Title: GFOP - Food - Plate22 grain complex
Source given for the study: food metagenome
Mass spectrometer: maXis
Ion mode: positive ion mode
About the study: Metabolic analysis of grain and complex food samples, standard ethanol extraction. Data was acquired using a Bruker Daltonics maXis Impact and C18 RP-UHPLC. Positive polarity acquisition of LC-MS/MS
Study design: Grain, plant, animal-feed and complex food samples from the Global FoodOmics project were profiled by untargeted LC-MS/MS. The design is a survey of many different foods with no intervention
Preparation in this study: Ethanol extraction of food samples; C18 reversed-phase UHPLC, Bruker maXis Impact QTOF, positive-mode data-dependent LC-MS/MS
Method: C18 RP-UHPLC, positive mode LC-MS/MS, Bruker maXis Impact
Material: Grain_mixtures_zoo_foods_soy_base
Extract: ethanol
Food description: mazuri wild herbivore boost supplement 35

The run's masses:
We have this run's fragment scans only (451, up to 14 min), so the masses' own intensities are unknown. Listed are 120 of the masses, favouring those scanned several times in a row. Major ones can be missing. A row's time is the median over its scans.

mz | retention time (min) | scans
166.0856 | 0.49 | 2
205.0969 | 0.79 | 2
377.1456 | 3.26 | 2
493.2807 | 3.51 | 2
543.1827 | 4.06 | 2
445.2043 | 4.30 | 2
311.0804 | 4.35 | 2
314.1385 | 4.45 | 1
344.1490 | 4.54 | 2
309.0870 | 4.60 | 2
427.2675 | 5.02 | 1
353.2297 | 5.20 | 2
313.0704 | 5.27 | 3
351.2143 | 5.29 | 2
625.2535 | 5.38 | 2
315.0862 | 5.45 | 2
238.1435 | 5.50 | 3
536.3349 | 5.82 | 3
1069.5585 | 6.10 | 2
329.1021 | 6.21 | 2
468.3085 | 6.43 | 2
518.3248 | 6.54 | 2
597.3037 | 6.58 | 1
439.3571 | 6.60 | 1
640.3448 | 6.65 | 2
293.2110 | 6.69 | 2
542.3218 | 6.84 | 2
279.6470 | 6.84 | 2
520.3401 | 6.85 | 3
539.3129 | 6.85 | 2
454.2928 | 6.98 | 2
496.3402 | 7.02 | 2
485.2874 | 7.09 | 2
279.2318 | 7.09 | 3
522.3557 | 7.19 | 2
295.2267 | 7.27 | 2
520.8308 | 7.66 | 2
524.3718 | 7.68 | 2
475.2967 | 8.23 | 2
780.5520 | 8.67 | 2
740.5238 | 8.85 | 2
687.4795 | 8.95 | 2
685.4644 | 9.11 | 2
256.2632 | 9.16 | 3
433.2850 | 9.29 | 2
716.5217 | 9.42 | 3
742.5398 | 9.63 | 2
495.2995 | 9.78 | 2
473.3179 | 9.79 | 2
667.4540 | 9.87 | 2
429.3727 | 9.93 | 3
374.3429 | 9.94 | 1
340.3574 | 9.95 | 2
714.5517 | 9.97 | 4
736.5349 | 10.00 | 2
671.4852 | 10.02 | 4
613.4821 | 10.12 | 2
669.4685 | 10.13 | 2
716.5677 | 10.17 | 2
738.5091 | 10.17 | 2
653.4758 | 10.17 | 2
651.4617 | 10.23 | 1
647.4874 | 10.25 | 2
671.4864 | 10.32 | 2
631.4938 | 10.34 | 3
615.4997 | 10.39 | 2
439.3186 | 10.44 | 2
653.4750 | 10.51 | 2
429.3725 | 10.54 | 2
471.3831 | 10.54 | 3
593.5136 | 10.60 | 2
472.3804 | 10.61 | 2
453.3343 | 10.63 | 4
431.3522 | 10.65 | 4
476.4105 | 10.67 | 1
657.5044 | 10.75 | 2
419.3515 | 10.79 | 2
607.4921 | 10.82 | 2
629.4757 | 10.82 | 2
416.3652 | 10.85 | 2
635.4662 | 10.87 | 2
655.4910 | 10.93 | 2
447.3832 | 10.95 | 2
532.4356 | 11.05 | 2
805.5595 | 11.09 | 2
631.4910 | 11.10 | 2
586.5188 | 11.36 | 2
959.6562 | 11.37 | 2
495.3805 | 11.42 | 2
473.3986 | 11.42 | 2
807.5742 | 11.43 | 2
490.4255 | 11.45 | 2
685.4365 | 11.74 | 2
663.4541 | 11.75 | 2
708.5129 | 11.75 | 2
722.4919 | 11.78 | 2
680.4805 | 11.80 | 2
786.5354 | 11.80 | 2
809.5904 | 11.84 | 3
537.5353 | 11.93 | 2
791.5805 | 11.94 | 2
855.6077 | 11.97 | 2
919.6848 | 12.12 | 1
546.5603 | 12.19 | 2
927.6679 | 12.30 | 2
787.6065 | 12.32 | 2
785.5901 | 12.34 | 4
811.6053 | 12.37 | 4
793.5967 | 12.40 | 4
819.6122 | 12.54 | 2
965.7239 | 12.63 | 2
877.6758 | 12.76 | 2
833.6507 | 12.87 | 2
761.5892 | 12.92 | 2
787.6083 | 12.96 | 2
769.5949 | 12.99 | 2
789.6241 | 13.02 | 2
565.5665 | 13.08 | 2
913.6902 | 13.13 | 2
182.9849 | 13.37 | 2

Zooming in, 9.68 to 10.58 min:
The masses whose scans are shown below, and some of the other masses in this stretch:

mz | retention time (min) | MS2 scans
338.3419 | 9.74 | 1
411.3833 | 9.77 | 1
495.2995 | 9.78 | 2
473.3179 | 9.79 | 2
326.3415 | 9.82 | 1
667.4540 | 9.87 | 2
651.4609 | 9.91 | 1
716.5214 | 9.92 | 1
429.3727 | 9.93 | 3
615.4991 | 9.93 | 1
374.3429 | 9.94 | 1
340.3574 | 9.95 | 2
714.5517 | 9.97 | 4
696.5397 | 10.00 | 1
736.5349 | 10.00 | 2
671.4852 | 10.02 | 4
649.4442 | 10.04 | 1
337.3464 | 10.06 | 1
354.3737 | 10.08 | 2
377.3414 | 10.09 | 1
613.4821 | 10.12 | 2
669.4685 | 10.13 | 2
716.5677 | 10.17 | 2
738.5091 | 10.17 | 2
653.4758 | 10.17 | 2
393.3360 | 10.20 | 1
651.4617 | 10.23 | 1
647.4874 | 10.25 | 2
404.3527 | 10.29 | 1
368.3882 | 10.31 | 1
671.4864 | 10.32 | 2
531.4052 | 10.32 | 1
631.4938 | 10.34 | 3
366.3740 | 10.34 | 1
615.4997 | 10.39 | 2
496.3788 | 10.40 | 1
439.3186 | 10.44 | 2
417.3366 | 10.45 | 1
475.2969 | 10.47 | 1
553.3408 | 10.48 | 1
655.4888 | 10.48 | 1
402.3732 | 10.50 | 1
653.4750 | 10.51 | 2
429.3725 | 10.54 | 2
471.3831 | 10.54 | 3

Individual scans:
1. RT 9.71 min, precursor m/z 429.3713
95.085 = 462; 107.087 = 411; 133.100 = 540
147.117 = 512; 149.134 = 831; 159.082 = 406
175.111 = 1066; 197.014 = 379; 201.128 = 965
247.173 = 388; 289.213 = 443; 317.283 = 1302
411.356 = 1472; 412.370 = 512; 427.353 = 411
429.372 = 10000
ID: Best ion formula, uncertain: C29H49O2+.

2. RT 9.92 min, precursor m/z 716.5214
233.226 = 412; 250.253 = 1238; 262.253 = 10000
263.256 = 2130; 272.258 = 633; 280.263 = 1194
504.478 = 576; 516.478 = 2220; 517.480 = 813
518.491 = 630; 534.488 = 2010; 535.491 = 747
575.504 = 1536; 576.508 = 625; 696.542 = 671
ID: C39H75NO8P+; most likely C39H74NO8P as [M+H]+. No structure assigned. Confidence 0.92. Likely class: Glycerophospholipids.
Peak assignments:
575.504 C37H67O4+
534.488 C34H64NO3+
518.491 C34H64NO2+
516.478 C34H62NO2+
504.478 C33H62NO2+
280.263 C18H34NO+
272.258 C16H34NO2+
262.253 C18H32N+
250.253 C17H32N+
233.226 C17H29+

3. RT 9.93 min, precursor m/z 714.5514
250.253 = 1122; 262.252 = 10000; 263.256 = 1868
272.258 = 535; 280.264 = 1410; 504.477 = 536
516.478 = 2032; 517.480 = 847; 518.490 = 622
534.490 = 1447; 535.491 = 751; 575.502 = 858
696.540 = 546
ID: A weak lead: HexCer 34:2;O3, C40H75NO9, [M+H]+. Confidence 0.53.
Peak assignments:
696.540 C40H74NO8+ loss of H2O
575.502 C37H67O4+
518.490 C34H64NO2+
516.478 C34H62NO2+
504.477 C33H62NO2+
280.264 C18H34NO+
272.258 C16H34NO2+
262.252 C18H32N+
250.253 C17H32N+

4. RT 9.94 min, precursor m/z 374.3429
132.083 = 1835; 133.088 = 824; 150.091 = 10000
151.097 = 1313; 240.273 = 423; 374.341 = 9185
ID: Best ion formula, uncertain: C25H44NO+. Confidence 0.53.
Peak assignments:
374.341 C25H44NO+ (precursor)
150.091 C9H12NO+

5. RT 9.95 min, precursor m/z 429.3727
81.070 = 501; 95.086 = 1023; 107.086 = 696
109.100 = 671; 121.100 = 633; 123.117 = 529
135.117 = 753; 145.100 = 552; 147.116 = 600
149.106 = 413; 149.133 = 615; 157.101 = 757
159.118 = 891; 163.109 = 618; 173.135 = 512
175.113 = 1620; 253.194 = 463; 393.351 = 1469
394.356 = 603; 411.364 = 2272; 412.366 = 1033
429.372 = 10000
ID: Tentatively CCC(CCC(C)C1CCC2C3C(=O)C=C4CC(O)CCC4(C)C3CCC12C)C(C)C or a related isomer (C29H48O2, [M+H]+). Confidence 0.51. Likely class: Steroids and steroid derivatives.
Structure candidates for C29H48O2 [M+H]+, most likely first:
CCC(CCC(C)C1CCC2C3C(=O)C=C4CC(O)CCC4(C)C3CCC12C)C(C)C (0.35)
CCC(CCC(C)C1CCC2C3C(C=O)=C4CC(O)CCC4(C)C3CCC12C)C(C)C (0.07)
Stigmastane-3,6-dione, CCC(CCC(C)C1CCC2C3CC(=O)C4CC(=O)CCC4(C)C3CCC12C)C(C)C (0.05)
something else (0.53)
Peak assignments:
429.372 C29H49O2+ (precursor)
411.364 C29H47O+ loss of H2O
393.351 C29H45+ loss of 2 H2O
157.101 C12H13+
147.116 C11H15+
145.100 C11H13+
135.117 C10H15+
123.117 C9H15+
121.100 C9H13+
109.100 C8H13+
107.086 C8H11+
95.086 C7H11+
81.070 C6H9+

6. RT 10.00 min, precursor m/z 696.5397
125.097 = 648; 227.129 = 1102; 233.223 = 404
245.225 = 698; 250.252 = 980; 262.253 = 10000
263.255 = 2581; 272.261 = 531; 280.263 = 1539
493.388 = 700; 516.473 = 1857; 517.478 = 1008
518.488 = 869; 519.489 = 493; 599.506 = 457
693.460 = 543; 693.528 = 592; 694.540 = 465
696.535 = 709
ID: Elutes with scan 3, and the two masses fit one molecule, C40H75NO9, as [M+H]+ there and [M+H-H2O]+ here. The ion is then C40H74NO8+.
Peak assignments:
696.535 C40H74NO8+ (precursor)
519.489 C38H63+
517.478 C38H61+
493.388 C30H53O5+
280.263 C18H34NO+
262.253 C18H32N+
250.252 C17H32N+
245.225 C18H29+
227.129 C15H17NO+•
125.097 C8H13O+

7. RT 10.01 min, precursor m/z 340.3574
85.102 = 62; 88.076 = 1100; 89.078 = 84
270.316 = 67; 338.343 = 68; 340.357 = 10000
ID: C22H46NO+; most likely C22H45NO as [M+H]+. No structure assigned. Confidence 0.98.
Structure candidates for C22H45NO [M+H]+, most likely first:
N-octadecylbutanamide, CCCCCCCCCCCCCCCCCCNC(=O)CCC (0.11)
4-octadecylmorpholine, CCCCCCCCCCCCCCCCCCN1CCOCC1 (0.06)
2-methyl-N-octadecylpropanamide, CCCCCCCCCCCCCCCCCCNC(=O)C(C)C (0.03)
something else (0.80)
Peak assignments:
340.357 C22H46NO+ (precursor)
270.316 C18H40N+ loss of C4H6O
88.076 C4H10NO+
85.102 C6H13+

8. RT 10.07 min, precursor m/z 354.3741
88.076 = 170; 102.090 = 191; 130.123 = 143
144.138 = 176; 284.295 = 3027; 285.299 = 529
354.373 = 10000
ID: C23H48NO+; most likely C23H47NO as [M+H]+. No structure assigned. Confidence 1.00. Likely class: Fatty Acyls.
Peak assignments:
354.373 C23H48NO+ (precursor)
284.295 C18H38NO+ loss of C5H10
144.138 C8H18NO+
130.123 C7H16NO+
88.076 C4H10NO+

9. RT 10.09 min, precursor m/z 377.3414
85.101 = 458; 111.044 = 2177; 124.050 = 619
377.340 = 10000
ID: [M+H]+ of C25H44O2; probably 5-Nonadecylresorcinol, CCCCCCCCCCCCCCCCCCCc1cc(O)cc(O)c1 or a near isomer. Confidence 0.75. Likely class: Phenols.
Peak assignments:
377.340 C25H45O2+ (precursor)
111.044 C6H7O2+
85.101 C6H13+

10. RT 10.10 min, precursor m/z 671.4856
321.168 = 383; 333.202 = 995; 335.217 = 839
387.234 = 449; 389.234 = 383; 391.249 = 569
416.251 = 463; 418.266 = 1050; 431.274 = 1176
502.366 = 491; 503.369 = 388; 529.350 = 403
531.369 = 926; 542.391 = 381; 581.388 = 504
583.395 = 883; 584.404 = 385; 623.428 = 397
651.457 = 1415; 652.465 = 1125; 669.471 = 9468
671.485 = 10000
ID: Best ion formula, uncertain: C39H68NaO7+.

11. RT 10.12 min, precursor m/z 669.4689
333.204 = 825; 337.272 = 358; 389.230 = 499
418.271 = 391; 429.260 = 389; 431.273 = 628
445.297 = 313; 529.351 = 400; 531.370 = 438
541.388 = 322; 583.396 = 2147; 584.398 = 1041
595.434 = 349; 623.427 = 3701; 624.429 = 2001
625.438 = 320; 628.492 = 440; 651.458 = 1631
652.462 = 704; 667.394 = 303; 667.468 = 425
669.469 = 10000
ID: Precursor loses H2O to 651.458, C2H6O to 623.427. No confident formula. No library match.

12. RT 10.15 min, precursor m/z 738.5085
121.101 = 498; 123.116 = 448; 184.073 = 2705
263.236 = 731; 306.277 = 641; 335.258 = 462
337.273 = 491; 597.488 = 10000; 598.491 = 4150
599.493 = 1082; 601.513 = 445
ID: Composition C41H73NO8P+; not identified further. Confidence 1.00. Likely class: Glycerophospholipids.
Peak assignments:
597.488 C39H65O4+
337.273 C21H37O3+
335.258 C21H35O3+
306.277 C20H36NO+
263.236 C18H31O+
184.073 C5H15NO4P+
123.116 C9H15+
121.101 C9H13+

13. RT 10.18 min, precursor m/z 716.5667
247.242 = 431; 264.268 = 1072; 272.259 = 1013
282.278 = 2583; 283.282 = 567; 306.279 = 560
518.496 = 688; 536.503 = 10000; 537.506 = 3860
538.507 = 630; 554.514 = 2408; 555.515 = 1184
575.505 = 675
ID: C40H78NO9+; most likely C40H77NO9 as [M+H]+. No structure assigned. Confidence 0.98. Likely class: Sphingolipids.
Peak assignments:
575.505 C37H67O4+
554.514 C34H68NO4+
536.503 C34H66NO3+
306.279 C20H36NO+
282.278 C18H36NO+
272.259 C16H34NO2+
264.268 C18H34N+
247.242 C18H31+

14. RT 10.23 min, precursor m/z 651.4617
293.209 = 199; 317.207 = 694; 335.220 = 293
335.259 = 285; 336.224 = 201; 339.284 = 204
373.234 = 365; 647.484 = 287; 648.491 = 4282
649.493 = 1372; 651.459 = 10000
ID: Best ion formula, uncertain: C39H64NaO6+. This scan alone may not settle the call.

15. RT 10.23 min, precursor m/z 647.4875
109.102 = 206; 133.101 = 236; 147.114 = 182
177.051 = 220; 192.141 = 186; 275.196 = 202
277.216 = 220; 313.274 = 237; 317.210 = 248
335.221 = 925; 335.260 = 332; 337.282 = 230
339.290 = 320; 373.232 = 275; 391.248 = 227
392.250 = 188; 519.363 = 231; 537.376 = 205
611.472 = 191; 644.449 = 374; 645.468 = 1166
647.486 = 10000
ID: Best ion formula, uncertain: C37H68NaO7+. This scan alone may not settle the call. Confidence 0.72.
Peak assignments:
647.486 C37H68NaO7+ (precursor)
519.363 C29H52NaO6+
373.232 C21H34NaO4+
339.290 C21H39O3+
335.221 C20H31O4+
313.274 C19H37O3+
277.216 C18H29O2+
177.051 C8H10NaO3+
133.101 C10H13+

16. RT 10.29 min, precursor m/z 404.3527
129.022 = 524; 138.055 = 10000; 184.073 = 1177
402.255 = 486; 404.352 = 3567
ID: C26H46NO2+; most likely C26H45NO2 as [M+H]+. No structure assigned. Confidence 0.74.
Structure candidates for C26H45NO2 [M+H]+, most likely first:
4-(nonadecylamino)benzoic acid, CCCCCCCCCCCCCCCCCCCNc1ccc(C(=O)O)cc1 (0.14)
CCCCCCCCCCCCCCCCCCCOc1ccc(C(N)=O)cc1 (in silico) (0.11)
ethyl 4-(heptadecylamino)benzoate, CCCCCCCCCCCCCCCCCNc1ccc(C(=O)OCC)cc1 (0.05)
something else (0.70)
Peak assignments:
404.352 C26H46NO2+ (precursor)
138.055 C7H8NO2+

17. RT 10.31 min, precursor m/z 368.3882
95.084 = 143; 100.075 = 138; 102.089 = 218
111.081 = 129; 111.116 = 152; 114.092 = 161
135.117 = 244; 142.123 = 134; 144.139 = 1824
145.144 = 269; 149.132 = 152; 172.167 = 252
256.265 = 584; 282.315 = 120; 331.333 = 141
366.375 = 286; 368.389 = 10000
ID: Composition C24H50NO+; not identified further. This scan alone may not settle the call.

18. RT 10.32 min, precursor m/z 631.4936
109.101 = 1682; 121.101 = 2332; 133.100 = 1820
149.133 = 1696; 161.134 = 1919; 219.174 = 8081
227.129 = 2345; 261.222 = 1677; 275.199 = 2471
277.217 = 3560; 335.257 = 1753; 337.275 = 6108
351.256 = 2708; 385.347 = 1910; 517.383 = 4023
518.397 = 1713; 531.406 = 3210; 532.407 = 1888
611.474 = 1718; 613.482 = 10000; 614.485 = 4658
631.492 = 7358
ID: Best ion formula, uncertain: C39H67O6+.
Peak assignments:
631.492 C39H67O6+ (precursor)
613.482 C39H65O5+ loss of H2O
531.406 C33H55O5+
518.397 C32H54O5+•
385.347 C27H45O+
335.257 C21H35O3+
277.217 C18H29O2+
275.199 C18H27O2+
261.222 C18H29O+
227.129 C12H19O4+
219.174 C15H23O+
133.100 C10H13+
121.101 C9H13+
109.101 C8H13+

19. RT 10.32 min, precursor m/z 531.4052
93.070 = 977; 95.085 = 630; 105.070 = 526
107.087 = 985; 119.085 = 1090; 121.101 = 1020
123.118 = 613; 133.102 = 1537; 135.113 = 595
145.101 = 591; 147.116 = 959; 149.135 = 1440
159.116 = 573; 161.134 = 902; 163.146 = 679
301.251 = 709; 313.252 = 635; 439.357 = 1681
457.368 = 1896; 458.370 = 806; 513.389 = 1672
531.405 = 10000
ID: Composition C33H55O5+; not identified further. Confidence 0.99. Likely class: Prenol lipids.
Peak assignments:
531.405 C33H55O5+ (precursor)
457.368 C30H49O3+ loss of C3H6O2
439.357 C30H47O2+ loss of C3H8O3
313.252 C22H33O+
301.251 C21H33O+
159.116 C12H15+
147.116 C11H15+
145.101 C11H13+
133.102 C10H13+
121.101 C9H13+
119.085 C9H11+
105.070 C8H9+
95.085 C7H11+
93.070 C7H9+

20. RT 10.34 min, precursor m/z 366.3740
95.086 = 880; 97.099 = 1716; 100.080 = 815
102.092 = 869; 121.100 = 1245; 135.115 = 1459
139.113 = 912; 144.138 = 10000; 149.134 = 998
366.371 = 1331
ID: Best ion formula, uncertain: C24H48NO+. This scan alone may not settle the call. Confidence 0.67.
Peak assignments:
366.371 C24H48NO+ (precursor)
144.138 C8H18NO+
102.092 C5H12NO+
95.086 C7H11+

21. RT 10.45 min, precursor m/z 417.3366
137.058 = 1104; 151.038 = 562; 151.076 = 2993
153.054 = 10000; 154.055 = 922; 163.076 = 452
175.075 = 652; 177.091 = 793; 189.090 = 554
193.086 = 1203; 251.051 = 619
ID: Tentative formulas, best first: C27H45O3+ 0.83. If C27H45O3+: assigned ions: 193.086 C11H13O3+, 189.090 C12H13O2+, 177.091 C11H13O2+, 175.075 C11H11O2+, 163.076 C10H11O2+, 153.054 C8H9O3+, 151.076 C9H11O2+, 151.038 C8H7O3+. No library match.

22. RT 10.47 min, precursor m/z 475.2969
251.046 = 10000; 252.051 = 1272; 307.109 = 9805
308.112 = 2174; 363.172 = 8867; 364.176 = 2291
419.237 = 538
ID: C28H44O4P+; most likely C28H43O4P as [M+H]+. No structure assigned. Confidence 0.90. Likely class: Organic phosphoric acids and derivatives.
Peak assignments:
363.172 C20H28O4P+
307.109 C16H20O4P+
251.046 C12H12O4P+

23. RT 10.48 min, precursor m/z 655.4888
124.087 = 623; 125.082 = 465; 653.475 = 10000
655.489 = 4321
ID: Best ion formula, uncertain: C39H68NaO6+. This scan alone may not settle the call.

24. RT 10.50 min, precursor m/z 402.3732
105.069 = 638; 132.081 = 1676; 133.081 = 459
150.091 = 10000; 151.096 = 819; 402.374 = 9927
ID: C27H48NO+; most likely C27H47NO as [M+H]+. No structure assigned. Confidence 0.78.
Structure candidates for C27H47NO [M+H]+, most likely first:
N-octadecyl-3-phenylpropanamide, CCCCCCCCCCCCCCCCCCNC(=O)CCc1ccccc1 (0.18)
CCCCCCCCCCCCCCCCCCNC(=O)c1ccc(CC)cc1 (in silico) (0.11)
something else (0.71)
Peak assignments:
402.374 C27H48NO+ (precursor)
150.091 C9H12NO+
132.081 C9H10N+
105.069 C8H9+

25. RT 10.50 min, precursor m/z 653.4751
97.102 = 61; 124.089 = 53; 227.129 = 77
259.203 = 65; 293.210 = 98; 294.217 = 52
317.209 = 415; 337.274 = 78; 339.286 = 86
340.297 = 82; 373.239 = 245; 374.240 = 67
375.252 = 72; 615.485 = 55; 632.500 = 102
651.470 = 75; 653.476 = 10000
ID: Best ion formula, uncertain: C39H66NaO6+.
Peak assignments:
653.476 C39H66NaO6+ (precursor)
373.239 C23H33O4+
339.286 C19H40NaO3+
337.274 C21H37O3+
317.209 C18H30NaO3+
293.210 C18H29O3+
259.203 C16H28NaO+
97.102 C7H13+

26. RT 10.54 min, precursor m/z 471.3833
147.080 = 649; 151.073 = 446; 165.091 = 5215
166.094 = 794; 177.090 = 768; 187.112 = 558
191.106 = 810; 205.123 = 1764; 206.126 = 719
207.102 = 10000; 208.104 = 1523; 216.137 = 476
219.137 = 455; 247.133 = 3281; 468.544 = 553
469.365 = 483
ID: C31H51O3+; most likely C31H50O3 as [M+H]+. No structure assigned. Confidence 0.72. Likely class: Prenol lipids.
Structure candidates for C31H50O3 [M+H]+, most likely first:
CCCCCCCCCCCCCC=CCC1(C)CCc2c(C)c(OC(C)=O)c(C)c(C)c2O1 (0.10)
CC(=O)Oc1c(C)c(C)c2c(c1C)CCC(C)(C=CCC(C)CCCC(C)CCCC(C)C)O2 (in silico) (0.08)
something else (0.82)
Peak assignments:
247.133 C15H19O3+
219.137 C14H19O2+
207.102 C12H15O3+
205.123 C13H17O2+
191.106 C12H15O2+
187.112 C13H15O+
177.090 C11H13O2+
165.091 C10H13O2+
147.080 C10H11O+

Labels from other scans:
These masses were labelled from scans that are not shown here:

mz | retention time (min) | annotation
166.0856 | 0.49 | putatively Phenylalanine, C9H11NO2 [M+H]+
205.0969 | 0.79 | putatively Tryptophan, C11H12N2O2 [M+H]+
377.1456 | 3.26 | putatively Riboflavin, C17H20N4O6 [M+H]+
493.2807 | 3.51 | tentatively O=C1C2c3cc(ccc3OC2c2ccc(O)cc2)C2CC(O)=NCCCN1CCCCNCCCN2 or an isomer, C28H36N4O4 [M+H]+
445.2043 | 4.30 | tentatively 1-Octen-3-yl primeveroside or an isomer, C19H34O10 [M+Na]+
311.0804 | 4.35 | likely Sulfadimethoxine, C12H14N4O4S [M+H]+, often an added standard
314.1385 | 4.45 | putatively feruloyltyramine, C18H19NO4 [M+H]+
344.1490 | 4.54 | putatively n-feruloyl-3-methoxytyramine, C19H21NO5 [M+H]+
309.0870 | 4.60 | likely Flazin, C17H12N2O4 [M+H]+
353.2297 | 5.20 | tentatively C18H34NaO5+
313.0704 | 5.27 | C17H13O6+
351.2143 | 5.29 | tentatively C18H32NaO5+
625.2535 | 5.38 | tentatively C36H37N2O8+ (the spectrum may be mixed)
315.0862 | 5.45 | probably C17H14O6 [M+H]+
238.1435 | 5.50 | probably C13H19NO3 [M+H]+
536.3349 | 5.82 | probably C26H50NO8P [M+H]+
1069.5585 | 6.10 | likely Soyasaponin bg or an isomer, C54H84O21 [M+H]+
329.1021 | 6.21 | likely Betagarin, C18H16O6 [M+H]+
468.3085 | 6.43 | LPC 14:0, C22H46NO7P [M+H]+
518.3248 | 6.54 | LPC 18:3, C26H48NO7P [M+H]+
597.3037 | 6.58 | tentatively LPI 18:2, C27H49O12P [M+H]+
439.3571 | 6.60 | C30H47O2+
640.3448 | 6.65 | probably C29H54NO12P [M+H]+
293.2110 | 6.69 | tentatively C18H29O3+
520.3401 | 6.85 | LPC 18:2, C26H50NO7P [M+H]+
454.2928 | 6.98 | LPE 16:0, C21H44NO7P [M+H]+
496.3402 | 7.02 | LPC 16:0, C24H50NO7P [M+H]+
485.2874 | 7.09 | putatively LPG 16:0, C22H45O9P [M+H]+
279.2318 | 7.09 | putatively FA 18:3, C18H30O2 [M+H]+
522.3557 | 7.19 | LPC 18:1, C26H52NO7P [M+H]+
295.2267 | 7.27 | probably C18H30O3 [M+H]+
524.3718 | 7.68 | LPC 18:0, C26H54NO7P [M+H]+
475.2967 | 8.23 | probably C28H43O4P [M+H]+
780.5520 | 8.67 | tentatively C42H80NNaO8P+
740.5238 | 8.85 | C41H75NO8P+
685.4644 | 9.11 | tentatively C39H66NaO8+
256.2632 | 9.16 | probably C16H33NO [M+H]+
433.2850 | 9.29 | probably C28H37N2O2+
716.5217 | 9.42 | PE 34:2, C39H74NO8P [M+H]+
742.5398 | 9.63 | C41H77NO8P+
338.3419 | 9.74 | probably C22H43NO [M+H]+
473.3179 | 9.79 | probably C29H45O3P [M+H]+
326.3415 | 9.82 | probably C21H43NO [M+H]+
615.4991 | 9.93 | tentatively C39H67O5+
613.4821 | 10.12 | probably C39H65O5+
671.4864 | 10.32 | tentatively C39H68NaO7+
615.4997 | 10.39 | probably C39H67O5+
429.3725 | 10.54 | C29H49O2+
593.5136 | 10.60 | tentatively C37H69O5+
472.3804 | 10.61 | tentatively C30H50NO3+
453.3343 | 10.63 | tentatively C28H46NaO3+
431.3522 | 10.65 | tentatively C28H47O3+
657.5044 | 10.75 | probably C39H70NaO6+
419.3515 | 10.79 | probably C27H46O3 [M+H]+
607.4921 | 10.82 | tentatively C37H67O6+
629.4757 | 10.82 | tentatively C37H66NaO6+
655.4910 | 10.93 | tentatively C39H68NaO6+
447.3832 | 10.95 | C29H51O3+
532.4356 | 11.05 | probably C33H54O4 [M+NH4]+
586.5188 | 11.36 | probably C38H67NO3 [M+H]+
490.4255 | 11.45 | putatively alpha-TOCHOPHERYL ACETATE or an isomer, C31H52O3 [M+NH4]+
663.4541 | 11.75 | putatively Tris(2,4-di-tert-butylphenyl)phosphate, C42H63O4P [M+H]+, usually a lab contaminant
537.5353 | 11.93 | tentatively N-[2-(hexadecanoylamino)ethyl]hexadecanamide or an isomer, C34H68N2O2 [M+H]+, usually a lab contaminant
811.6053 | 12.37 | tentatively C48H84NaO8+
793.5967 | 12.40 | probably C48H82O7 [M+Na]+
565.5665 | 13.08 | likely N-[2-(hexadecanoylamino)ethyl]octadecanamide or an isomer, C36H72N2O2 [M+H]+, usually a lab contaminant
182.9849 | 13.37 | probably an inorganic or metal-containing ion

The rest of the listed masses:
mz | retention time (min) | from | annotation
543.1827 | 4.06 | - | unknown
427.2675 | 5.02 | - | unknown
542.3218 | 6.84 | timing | probably [M+Na]+ of the molecule that gives 520.3401 (LPC 18:2)
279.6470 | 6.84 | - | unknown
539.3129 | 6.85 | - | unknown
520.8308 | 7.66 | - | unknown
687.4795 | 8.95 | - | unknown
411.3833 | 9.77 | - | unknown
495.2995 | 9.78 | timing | probably [M+Na]+ of the molecule that gives 473.3179 (C29H45O3P)
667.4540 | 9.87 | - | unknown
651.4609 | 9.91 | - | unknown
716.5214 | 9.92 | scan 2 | probably C39H74NO8P [M+H]+
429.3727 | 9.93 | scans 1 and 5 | tentatively CCC(CCC(C)C1CCC2C3C(=O)C=C4CC(O)CCC4(C)C3CCC12C)C(C)C or an isomer, C29H48O2 [M+H]+
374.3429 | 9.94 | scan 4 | tentatively C25H44NO+
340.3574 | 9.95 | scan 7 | probably C22H45NO [M+H]+
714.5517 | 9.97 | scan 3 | tentatively HexCer 34:2;O3, C40H75NO9 [M+H]+
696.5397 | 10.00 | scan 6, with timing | probably [M+H-H2O]+ of the molecule that gives 714.5517 (tentatively HexCer 34:2;O3)
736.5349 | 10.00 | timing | probably [M+Na]+ of the molecule that gives 714.5517 (tentatively HexCer 34:2;O3)
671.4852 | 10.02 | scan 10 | tentatively C39H68NaO7+
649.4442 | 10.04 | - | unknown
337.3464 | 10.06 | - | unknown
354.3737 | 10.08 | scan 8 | probably C23H47NO [M+H]+
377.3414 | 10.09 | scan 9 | likely 5-Nonadecylresorcinol or an isomer, C25H44O2 [M+H]+
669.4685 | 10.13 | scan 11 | unknown
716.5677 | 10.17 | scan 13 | probably C40H77NO9 [M+H]+
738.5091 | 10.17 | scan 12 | C41H73NO8P+
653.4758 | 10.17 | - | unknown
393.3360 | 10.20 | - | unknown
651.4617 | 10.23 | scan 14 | tentatively C39H64NaO6+
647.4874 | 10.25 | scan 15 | tentatively C37H68NaO7+
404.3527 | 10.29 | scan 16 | probably C26H45NO2 [M+H]+
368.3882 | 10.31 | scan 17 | probably C24H50NO+
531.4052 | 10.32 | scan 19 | C33H55O5+
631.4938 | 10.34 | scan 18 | tentatively C39H67O6+
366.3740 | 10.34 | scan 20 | tentatively C24H48NO+
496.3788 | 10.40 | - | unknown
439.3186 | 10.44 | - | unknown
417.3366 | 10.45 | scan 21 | unknown
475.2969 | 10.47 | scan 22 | probably C28H43O4P [M+H]+
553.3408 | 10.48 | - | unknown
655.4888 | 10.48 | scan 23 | tentatively C39H68NaO6+
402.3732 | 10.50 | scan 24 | probably C27H47NO [M+H]+
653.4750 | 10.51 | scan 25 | tentatively C39H66NaO6+
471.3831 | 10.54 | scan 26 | probably C31H50O3 [M+H]+
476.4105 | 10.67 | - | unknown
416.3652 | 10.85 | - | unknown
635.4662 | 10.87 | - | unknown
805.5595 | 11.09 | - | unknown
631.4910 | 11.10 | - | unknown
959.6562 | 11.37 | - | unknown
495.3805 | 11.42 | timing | probably [M+Na]+ of the molecule that gives 490.4255 (putatively alpha-TOCHOPHERYL ACETATE or an isomer)
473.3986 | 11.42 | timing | probably [M+H]+ of the molecule that gives 490.4255 (putatively alpha-TOCHOPHERYL ACETATE or an isomer)
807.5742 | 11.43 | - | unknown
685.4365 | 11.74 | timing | probably [M+Na]+ of the molecule that gives 663.4541 (putatively Tris(2,4-di-tert-butylphenyl)phosphate), usually a lab contaminant
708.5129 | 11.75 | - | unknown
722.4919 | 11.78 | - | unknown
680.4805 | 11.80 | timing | probably [M+NH4]+ of the molecule that gives 663.4541 (putatively Tris(2,4-di-tert-butylphenyl)phosphate), usually a lab contaminant
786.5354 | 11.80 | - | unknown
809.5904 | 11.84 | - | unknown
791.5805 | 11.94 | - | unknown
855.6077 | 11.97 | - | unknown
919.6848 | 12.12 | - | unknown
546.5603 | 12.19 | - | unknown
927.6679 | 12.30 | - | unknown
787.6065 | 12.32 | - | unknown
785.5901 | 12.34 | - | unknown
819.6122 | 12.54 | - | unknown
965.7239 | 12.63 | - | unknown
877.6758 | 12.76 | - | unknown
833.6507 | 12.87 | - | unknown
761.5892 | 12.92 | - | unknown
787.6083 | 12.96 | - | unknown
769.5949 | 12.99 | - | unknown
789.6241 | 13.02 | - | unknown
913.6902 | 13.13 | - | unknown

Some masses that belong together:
- At 6.85 min, 2 masses probably come from one molecule, LPC 18:2 (C26H50NO7P): 520.3401 [M+H]+ and 542.3218 [M+Na]+.
- At 9.79 min, 2 masses probably come from one molecule, C29H45O3P: 473.3179 [M+H]+ and 495.2995 [M+Na]+.
- At 9.97 min, 3 masses probably come from one molecule, tentatively HexCer 34:2;O3 (C40H75NO9): 714.5517 [M+H]+, 736.5349 [M+Na]+ and 696.5397 [M+H-H2O]+.
- At 11.45 min, 3 masses probably come from one molecule, putatively alpha-TOCHOPHERYL ACETATE or an isomer (C31H52O3): 490.4255 [M+NH4]+, 473.3986 [M+H]+ and 495.3805 [M+Na]+.
- At 11.75 min, 3 masses probably come from one molecule, putatively Tris(2,4-di-tert-butylphenyl)phosphate (C42H63O4P), usually a lab contaminant: 663.4541 [M+H]+, 685.4365 [M+Na]+ and 680.4805 [M+NH4]+.